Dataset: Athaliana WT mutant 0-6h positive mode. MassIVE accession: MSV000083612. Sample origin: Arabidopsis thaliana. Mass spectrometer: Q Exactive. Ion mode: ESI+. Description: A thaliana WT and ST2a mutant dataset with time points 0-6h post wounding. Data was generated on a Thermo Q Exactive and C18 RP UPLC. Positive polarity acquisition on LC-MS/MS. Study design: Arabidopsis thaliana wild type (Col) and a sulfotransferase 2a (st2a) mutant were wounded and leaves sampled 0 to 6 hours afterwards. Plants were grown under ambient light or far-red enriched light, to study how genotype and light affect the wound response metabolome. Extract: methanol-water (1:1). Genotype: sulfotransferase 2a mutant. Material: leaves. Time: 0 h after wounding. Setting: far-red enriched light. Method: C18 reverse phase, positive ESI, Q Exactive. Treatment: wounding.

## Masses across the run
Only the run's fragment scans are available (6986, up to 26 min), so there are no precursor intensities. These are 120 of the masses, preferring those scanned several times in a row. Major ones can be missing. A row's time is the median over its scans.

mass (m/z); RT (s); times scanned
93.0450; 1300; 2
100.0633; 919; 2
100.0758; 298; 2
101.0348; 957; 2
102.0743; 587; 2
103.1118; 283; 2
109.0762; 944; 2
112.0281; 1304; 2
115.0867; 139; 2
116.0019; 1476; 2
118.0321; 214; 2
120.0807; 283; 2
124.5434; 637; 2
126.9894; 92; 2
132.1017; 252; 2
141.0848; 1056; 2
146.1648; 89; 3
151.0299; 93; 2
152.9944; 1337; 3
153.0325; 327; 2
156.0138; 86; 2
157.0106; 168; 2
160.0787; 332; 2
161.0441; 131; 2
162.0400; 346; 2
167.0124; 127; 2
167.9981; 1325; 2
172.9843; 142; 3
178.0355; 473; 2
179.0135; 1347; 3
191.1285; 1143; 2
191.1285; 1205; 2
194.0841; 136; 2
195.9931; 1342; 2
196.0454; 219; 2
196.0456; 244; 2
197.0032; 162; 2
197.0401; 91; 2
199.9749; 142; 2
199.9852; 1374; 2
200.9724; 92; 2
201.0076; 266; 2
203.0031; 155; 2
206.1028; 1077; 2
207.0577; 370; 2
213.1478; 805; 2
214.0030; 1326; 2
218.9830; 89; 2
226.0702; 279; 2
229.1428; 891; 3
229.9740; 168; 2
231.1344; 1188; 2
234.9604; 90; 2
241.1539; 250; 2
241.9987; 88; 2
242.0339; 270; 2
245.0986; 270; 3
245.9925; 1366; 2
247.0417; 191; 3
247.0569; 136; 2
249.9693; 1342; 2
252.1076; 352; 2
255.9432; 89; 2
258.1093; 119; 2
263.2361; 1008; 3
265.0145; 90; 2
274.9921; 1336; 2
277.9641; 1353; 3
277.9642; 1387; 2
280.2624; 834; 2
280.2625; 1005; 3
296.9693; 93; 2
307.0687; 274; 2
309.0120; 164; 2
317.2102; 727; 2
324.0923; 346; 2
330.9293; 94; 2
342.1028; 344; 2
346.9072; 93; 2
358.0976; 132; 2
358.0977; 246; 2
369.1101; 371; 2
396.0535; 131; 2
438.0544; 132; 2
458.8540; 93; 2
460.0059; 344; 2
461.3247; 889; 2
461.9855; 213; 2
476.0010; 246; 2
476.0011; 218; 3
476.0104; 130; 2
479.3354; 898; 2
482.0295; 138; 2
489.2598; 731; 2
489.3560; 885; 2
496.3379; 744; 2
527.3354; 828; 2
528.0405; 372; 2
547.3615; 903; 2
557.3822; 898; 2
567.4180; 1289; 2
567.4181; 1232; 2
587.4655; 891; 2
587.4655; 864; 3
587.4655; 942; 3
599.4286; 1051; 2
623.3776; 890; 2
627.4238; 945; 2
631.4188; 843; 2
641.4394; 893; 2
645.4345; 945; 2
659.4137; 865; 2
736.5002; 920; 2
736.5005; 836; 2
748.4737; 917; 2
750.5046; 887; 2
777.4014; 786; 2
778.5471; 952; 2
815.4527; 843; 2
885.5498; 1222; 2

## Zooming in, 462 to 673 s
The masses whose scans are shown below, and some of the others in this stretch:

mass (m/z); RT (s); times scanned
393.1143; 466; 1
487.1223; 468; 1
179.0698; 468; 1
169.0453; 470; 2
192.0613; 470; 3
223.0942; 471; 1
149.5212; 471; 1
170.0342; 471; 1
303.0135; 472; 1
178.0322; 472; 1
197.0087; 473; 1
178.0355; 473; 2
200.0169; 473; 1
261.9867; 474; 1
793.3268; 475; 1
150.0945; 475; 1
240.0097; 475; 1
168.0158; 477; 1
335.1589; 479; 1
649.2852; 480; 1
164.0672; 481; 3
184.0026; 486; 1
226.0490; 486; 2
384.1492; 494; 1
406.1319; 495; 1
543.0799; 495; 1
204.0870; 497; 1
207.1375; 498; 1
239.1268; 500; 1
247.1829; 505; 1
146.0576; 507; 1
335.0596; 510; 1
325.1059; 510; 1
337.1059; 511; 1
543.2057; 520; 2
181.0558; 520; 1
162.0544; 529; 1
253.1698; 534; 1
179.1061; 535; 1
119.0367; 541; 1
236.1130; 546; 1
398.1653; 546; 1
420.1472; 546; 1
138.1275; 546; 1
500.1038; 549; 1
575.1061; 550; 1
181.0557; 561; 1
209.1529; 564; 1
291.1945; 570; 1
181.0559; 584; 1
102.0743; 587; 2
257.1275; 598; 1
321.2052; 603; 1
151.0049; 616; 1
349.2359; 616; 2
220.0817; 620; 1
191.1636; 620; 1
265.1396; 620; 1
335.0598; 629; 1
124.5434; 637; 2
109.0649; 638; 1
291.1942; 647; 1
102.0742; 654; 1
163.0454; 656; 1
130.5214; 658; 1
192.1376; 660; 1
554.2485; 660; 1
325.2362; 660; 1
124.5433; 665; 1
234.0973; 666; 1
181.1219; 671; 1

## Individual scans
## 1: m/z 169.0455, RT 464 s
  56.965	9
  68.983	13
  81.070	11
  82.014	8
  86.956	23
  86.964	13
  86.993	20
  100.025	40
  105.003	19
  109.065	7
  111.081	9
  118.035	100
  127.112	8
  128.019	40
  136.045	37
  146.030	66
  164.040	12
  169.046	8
Probably not a sample metabolite as such: magnesium adduct ion, MgC5H9N2O3+.

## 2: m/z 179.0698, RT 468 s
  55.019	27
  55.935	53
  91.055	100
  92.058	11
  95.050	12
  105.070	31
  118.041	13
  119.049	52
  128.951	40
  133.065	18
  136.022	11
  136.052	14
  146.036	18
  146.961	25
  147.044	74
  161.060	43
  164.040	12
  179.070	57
Precursor loses H2O to 161.060, CH4O to 147.044, C2H4O2 to 119.049, C2H2O3 to 105.070. By mass alone: 105.070 C8H9+, 95.050 C6H7O+, 91.055 C7H7+, 55.019 C3H3O+.

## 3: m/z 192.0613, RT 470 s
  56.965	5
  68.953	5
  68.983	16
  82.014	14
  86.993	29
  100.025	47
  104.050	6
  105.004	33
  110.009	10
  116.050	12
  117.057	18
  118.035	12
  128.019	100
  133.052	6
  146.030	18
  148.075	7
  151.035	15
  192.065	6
Unknown.

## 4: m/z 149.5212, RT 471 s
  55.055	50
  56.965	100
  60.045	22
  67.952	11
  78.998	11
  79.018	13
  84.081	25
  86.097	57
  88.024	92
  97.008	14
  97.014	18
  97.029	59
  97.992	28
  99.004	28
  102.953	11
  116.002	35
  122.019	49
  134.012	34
No confident match or formula.

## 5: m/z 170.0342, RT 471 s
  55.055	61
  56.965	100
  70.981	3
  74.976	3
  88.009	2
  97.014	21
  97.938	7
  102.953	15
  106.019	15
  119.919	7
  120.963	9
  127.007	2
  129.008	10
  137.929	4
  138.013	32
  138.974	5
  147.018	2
Precursor loses CH2O2 + H2O to 106.019.

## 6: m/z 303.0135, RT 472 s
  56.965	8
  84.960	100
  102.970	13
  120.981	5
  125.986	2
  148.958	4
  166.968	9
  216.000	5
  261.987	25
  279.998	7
Reads as inorganic or metal-containing ion.

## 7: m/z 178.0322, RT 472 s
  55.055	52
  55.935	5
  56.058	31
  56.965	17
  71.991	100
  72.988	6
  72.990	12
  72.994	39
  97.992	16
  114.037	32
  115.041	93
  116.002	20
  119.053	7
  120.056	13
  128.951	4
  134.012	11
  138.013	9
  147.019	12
No annotation.

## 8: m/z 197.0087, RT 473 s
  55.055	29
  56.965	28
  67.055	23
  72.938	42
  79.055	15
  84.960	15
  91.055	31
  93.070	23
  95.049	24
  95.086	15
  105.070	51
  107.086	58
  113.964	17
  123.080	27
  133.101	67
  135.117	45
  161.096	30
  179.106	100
Unassigned.

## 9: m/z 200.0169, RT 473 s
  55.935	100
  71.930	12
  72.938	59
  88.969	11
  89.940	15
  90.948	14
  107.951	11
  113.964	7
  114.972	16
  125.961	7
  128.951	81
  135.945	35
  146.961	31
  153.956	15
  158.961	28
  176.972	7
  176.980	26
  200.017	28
Tentative composition C6H11NNaOS2+. This ion alone may not settle the call. Much of the strong signal is not assigned to this ion.

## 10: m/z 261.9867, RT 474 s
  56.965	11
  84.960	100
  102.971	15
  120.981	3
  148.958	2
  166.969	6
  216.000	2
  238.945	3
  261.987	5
Reads as inorganic or metal-containing ion.

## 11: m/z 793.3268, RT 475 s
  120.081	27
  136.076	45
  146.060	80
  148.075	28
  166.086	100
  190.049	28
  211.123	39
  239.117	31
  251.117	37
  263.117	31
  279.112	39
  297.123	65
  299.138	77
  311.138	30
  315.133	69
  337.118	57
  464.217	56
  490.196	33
[M+H]+ of C40H48N4O13; a weak lead is Bn-NCC-2, C=CC1=C(C)C(Cc2[nH]c(C3c4[nH]c(Cc5[nH]c(C=O)c(C)c5CCOC5OC(CO)C(O)C(O)C5O)c(C)c4C(=O)C3C(=O)O)c(CCC(=O)O)c2C)NC1=O or something close to it.
Peak formulas, by exact mass: 120.081 C8H10N+ | 136.076 C8H10NO+ | 146.060 C9H8NO+ | 148.075 C9H10NO+ | 166.086 C9H12NO2+ | 211.123 C14H15N2+ | 263.117 C14H17NO4+• | 297.123 C17H17N2O3+ | 299.138 C14H21NO6+• | 311.138 C15H21NO6+• | 315.133 C17H19N2O4+ | 337.118 C16H19NO7+• | 464.217 C23H32N2O8+• | 490.196 C24H30N2O9+•
Ranked candidates for C40H48N4O13 [M+H]+: 0.16 Bn-NCC-2, C=CC1=C(C)C(Cc2[nH]c(C3c4[nH]c(Cc5[nH]c(C=O)c(C)c5CCOC5OC(CO)C(O)C(O)C5O)c(C)c4C(=O)C3C(=O)O)c(CCC(=O)O)c2C)NC1=O | 0.84 none of these

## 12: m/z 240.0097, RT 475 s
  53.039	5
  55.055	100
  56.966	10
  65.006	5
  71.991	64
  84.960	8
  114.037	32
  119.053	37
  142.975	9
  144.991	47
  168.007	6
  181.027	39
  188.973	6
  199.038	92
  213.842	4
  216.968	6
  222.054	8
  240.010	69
By mass alone: 53.039 C4H5+.

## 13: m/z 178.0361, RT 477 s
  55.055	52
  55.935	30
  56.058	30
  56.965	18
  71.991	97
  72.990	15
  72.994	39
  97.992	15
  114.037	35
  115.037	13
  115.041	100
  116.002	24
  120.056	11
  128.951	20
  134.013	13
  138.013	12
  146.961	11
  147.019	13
Tentative composition C6H12NOS2+. Much of the strong signal is not assigned to this ion.

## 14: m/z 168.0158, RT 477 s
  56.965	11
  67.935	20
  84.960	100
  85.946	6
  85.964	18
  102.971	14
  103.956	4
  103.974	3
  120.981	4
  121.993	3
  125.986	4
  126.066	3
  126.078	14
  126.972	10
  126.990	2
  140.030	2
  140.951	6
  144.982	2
Reads as inorganic or metal-containing ion.

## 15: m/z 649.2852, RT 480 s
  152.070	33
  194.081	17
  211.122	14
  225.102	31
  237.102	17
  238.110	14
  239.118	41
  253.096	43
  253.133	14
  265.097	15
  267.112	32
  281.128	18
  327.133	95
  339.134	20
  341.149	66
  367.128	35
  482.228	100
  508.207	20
Tentative composition C34H41N4O9+.
Peak formulas, by exact mass: 152.070 C8H10NO2+ | 194.081 C10H12NO3+ | 225.102 C14H13N2O+ | 238.110 C15H14N2O+• | 239.118 C15H15N2O+ | 253.133 C16H17N2O+ | 265.097 C16H13N2O2+ | 281.128 C14H19NO5+• | 327.133 C15H21NO7+• | 339.134 C19H19N2O4+ | 341.149 C16H23NO7+• | 367.128 C20H19N2O5+ | 508.207 C27H30N3O7+

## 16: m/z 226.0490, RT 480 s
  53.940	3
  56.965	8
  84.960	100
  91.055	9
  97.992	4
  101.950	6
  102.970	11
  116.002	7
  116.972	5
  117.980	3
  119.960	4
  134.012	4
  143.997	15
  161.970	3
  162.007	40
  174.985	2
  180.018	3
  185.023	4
Reads as inorganic or metal-containing ion.

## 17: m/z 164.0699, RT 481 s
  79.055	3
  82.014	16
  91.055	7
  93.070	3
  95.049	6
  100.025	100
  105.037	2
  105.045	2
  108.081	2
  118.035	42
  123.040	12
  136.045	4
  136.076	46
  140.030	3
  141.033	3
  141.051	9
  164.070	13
Tentative composition C9H10NO2+. This ion alone may not settle the call. Much of the strong signal is not assigned to this ion.

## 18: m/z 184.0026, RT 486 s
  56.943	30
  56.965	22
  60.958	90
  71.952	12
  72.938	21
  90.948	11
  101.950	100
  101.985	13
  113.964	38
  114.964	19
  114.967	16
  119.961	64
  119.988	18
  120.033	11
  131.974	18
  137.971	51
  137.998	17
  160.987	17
Reads as inorganic or metal-containing ion.

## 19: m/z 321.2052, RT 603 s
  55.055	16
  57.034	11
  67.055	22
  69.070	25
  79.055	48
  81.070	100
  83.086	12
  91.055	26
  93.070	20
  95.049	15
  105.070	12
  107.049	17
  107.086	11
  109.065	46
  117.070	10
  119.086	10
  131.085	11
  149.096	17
Ion formula C19H29O4+; adduct and structure open.
Peak formulas, by exact mass: 55.055 C4H7+ | 57.034 C3H5O+ | 67.055 C5H7+ | 69.070 C5H9+ | 79.055 C6H7+ | 81.070 C6H9+ | 83.086 C6H11+ | 91.055 C7H7+ | 93.070 C7H9+ | 95.049 C6H7O+ | 105.070 C8H9+ | 107.049 C7H7O+ | 107.086 C8H11+ | 109.065 C7H9O+ | 117.070 C9H9+ | 119.086 C9H11+ | 131.085 C10H11+ | 149.096 C10H13O+

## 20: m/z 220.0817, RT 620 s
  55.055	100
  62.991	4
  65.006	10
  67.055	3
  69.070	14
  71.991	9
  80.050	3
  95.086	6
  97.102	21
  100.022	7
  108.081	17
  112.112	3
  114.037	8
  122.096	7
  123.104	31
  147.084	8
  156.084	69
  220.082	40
[M+H]+ of 7-Methylsulfinylheptyl isothiocyanate (C9H17NOS2); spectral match. C(CCCCCN=C=S)CS(C)=O.
Peak formulas, by exact mass: 55.055 C4H7+ | 65.006 CH5OS+ | 69.070 C5H9+ | 71.991 C2H2NS+ | 80.050 C5H6N+ | 95.086 C7H11+ | 97.102 C7H13+ | 100.022 C4H6NS+ (*CCCN=C=S) | 108.081 C7H10N+ | 112.112 C7H14N+ | 114.037 C5H8NS+ (*CCCCN=C=S) | 122.096 C8H12N+ | 147.084 C7H15OS+ (*CCCCCCS(C)=O) | 156.084 C8H14NS+ (*CCCCCCCN=C=S) | 220.082 precursor

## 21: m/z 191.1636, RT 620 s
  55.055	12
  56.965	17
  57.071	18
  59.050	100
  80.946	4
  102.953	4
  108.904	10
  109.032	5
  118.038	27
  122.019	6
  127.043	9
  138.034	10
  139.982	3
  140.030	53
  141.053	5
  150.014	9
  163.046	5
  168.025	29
Ion C10H23O3+, likely [M+H]+ of C10H22O3; structure open. Class: Organooxygen compounds.
Peak formulas, by exact mass: 55.055 C4H7+ | 57.071 C4H9+ | 59.050 C3H7O+

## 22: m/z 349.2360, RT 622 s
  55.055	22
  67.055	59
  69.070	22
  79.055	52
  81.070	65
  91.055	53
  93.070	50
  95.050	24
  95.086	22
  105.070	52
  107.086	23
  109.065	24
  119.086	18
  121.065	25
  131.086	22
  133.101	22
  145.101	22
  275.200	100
Ion formula C21H33O4+; adduct and structure open.
Peak formulas, by exact mass: 55.055 C4H7+ | 67.055 C5H7+ | 69.070 C5H9+ | 79.055 C6H7+ | 81.070 C6H9+ | 91.055 C7H7+ | 93.070 C7H9+ | 95.050 C6H7O+ | 95.086 C7H11+ | 105.070 C8H9+ | 107.086 C8H11+ | 109.065 C7H9O+ | 119.086 C9H11+ | 121.065 C8H9O+ | 131.086 C10H11+ | 133.101 C10H13+ | 145.101 C11H13+ | 275.200 C18H27O2+ (loss of C3H6O2)
Ranked candidates for C21H34O5 [M+H-H2O]+: 0.21 CCC=CCC1C(=O)C=CC1CCCCCCCC(=O)OCC(O)CO | 0.79 none of these

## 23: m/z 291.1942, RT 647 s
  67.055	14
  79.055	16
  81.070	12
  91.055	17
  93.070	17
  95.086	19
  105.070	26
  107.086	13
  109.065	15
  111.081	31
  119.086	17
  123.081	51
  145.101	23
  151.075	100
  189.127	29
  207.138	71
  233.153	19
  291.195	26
Ion formula C18H27O3+; adduct and structure open.
Peak formulas, by exact mass: 67.055 C5H7+ | 79.055 C6H7+ | 81.070 C6H9+ | 91.055 C7H7+ | 93.070 C7H9+ | 95.086 C7H11+ | 105.070 C8H9+ | 107.086 C8H11+ | 109.065 C7H9O+ | 111.081 C7H11O+ | 119.086 C9H11+ | 123.081 C8H11O+ | 145.101 C11H13+ | 151.075 C9H11O2+ | 189.127 C13H17O+ | 207.138 C13H19O2+ (loss of C5H8O) | 233.153 C15H21O2+ (loss of C3H6O) | 291.195 precursor

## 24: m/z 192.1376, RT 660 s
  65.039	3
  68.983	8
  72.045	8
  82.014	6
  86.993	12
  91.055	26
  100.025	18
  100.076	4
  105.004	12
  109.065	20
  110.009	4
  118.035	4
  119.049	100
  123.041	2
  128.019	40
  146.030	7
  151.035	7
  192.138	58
Ion formula C12H18NO+; adduct and structure open. Class: Benzene and substituted derivatives.
Peak formulas, by exact mass: 72.045 C3H6NO+ | 91.055 C7H7+ | 100.076 C5H10NO+ (loss of C7H8) | 109.065 C7H9O+ (loss of C5H9N) | 119.049 C8H7O+ (loss of C4H11N) | 192.138 precursor

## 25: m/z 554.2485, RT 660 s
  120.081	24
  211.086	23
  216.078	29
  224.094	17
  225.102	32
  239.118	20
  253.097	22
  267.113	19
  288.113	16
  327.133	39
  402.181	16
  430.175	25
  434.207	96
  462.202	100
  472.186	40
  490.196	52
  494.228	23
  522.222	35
Tentative composition C29H36N3O8+.
Peak formulas, by exact mass: 120.081 C8H10N+ | 211.086 C13H11N2O+ | 239.118 C15H15N2O+ | 253.097 C15H13N2O2+ | 267.113 C16H15N2O2+ | 288.113 C18H14N3O+ | 327.133 C15H21NO7+• | 402.181 C24H24N3O3+ | 430.175 C22H26N2O7+• | 462.202 C26H28N3O5+ (loss of C3H8O3) | 490.196 C27H28N3O6+ | 494.228 C27H32N3O6+ (loss of C2H4O2)

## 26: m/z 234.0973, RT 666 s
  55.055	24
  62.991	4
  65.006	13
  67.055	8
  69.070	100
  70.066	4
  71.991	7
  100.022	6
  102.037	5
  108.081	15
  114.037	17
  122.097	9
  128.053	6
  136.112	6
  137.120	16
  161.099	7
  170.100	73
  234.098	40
Ion formula C10H20NOS2+; adduct and structure open.
Peak formulas, by exact mass: 55.055 C4H7+ | 65.006 CH5OS+ | 67.055 C5H7+ | 69.070 C5H9+ | 71.991 C2H2NS+ | 100.022 C4H6NS+ | 102.037 C4H8NS+ | 108.081 C7H10N+ | 114.037 C5H8NS+ | 122.097 C8H12N+ | 128.053 C6H10NS+ | 136.112 C9H14N+ | 161.099 C8H17OS+ (loss of C2H3NS) | 170.100 C9H16NS+ (loss of CH4OS) | 234.098 precursor

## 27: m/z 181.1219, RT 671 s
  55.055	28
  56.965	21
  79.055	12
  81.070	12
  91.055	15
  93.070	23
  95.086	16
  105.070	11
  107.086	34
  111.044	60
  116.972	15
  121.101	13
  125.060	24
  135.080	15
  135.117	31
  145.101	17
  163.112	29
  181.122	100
Ion formula C11H17O2+; adduct and structure open.
Peak formulas, by exact mass: 55.055 C4H7+ | 79.055 C6H7+ | 81.070 C6H9+ | 91.055 C7H7+ (loss of C4H10O2) | 93.070 C7H9+ (loss of C4H8O2) | 95.086 C7H11+ (loss of C4H6O2) | 105.070 C8H9+ (loss of C3H8O2) | 107.086 C8H11+ (loss of C3H6O2) | 111.044 C6H7O2+ (loss of C5H10) | 121.101 C9H13+ (loss of C2H4O2) | 125.060 C7H9O2+ (loss of C4H8) | 135.080 C9H11O+ (loss of C2H6O) | 135.117 C10H15+ (loss of CH2O2) | 145.101 C11H13+ (loss of 2 H2O) | 163.112 C11H15O+ (loss of H2O) | 181.122 precursor

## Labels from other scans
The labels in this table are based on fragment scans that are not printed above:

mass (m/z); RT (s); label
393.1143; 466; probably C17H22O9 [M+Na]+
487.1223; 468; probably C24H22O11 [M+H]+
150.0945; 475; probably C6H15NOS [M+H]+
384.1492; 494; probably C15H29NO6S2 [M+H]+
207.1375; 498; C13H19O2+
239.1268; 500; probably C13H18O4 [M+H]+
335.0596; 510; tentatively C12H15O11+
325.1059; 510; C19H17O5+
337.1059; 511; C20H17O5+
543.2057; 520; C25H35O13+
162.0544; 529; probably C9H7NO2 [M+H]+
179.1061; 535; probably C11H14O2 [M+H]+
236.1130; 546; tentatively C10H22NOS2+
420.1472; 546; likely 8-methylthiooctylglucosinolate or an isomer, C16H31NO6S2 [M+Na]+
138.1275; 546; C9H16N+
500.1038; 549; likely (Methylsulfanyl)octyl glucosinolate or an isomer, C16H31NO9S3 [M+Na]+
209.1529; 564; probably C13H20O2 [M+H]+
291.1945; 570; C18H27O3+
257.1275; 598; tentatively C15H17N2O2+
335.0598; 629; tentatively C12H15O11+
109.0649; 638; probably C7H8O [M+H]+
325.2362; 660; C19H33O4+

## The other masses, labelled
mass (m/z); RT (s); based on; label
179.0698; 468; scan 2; no label
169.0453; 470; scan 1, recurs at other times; probably a magnesium adduct ion (perhaps background, or a peak's tail)
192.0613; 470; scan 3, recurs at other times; no label (perhaps background, or a peak's tail)
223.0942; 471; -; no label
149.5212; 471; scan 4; no label
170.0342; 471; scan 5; no label
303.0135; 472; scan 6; probably an inorganic or metal-containing ion
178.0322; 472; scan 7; no label
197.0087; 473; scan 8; no label
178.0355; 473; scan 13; tentatively C6H12NOS2+ (the spectrum may be mixed)
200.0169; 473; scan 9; tentatively C6H11NNaOS2+ (the spectrum may be mixed)
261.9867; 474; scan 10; probably an inorganic or metal-containing ion
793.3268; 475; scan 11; tentatively Bn-NCC-2 or an isomer, C40H48N4O13 [M+H]+
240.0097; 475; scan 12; no label
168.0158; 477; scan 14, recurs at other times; probably an inorganic or metal-containing ion (perhaps background, or a peak's tail)
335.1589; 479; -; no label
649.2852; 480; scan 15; tentatively C34H41N4O9+
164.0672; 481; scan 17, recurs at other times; tentatively C9H10NO2+ (the spectrum may be mixed) (perhaps background, or a peak's tail)
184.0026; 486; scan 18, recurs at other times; probably an inorganic or metal-containing ion (perhaps background, or a peak's tail)
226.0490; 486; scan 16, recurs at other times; probably an inorganic or metal-containing ion (perhaps background, or a peak's tail)
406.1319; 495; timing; probably [M+Na]+ of the molecule that gives 384.1492 (C15H29NO6S2)
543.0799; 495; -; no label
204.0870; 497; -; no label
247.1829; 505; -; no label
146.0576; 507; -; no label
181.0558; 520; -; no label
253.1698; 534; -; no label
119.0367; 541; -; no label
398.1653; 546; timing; probably [M+H]+ of the molecule that gives 420.1472 (likely 8-methylthiooctylglucosinolate or an isomer)
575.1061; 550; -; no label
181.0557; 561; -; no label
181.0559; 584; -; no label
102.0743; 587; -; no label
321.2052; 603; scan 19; C19H29O4+
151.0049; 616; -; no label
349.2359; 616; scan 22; C21H33O4+
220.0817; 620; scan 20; putatively 7-Methylsulfinylheptyl isothiocyanate, C9H17NOS2 [M+H]+
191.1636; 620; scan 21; probably C10H22O3 [M+H]+
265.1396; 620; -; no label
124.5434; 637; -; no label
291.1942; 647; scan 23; C18H27O3+
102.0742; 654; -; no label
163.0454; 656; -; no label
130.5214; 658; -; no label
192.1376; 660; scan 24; C12H18NO+
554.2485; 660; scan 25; tentatively C29H36N3O8+
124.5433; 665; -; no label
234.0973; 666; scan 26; C10H20NOS2+
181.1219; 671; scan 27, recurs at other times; C11H17O2+ (perhaps background, or a peak's tail)

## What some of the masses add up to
- At 494 s, 2 masses probably come from one molecule, C15H29NO6S2: 384.1492 [M+H]+ and 406.1319 [M+Na]+.
- At 546 s, 2 masses probably come from one molecule, likely 8-methylthiooctylglucosinolate or an isomer (C16H31NO6S2): 420.1472 [M+Na]+ and 398.1653 [M+H]+.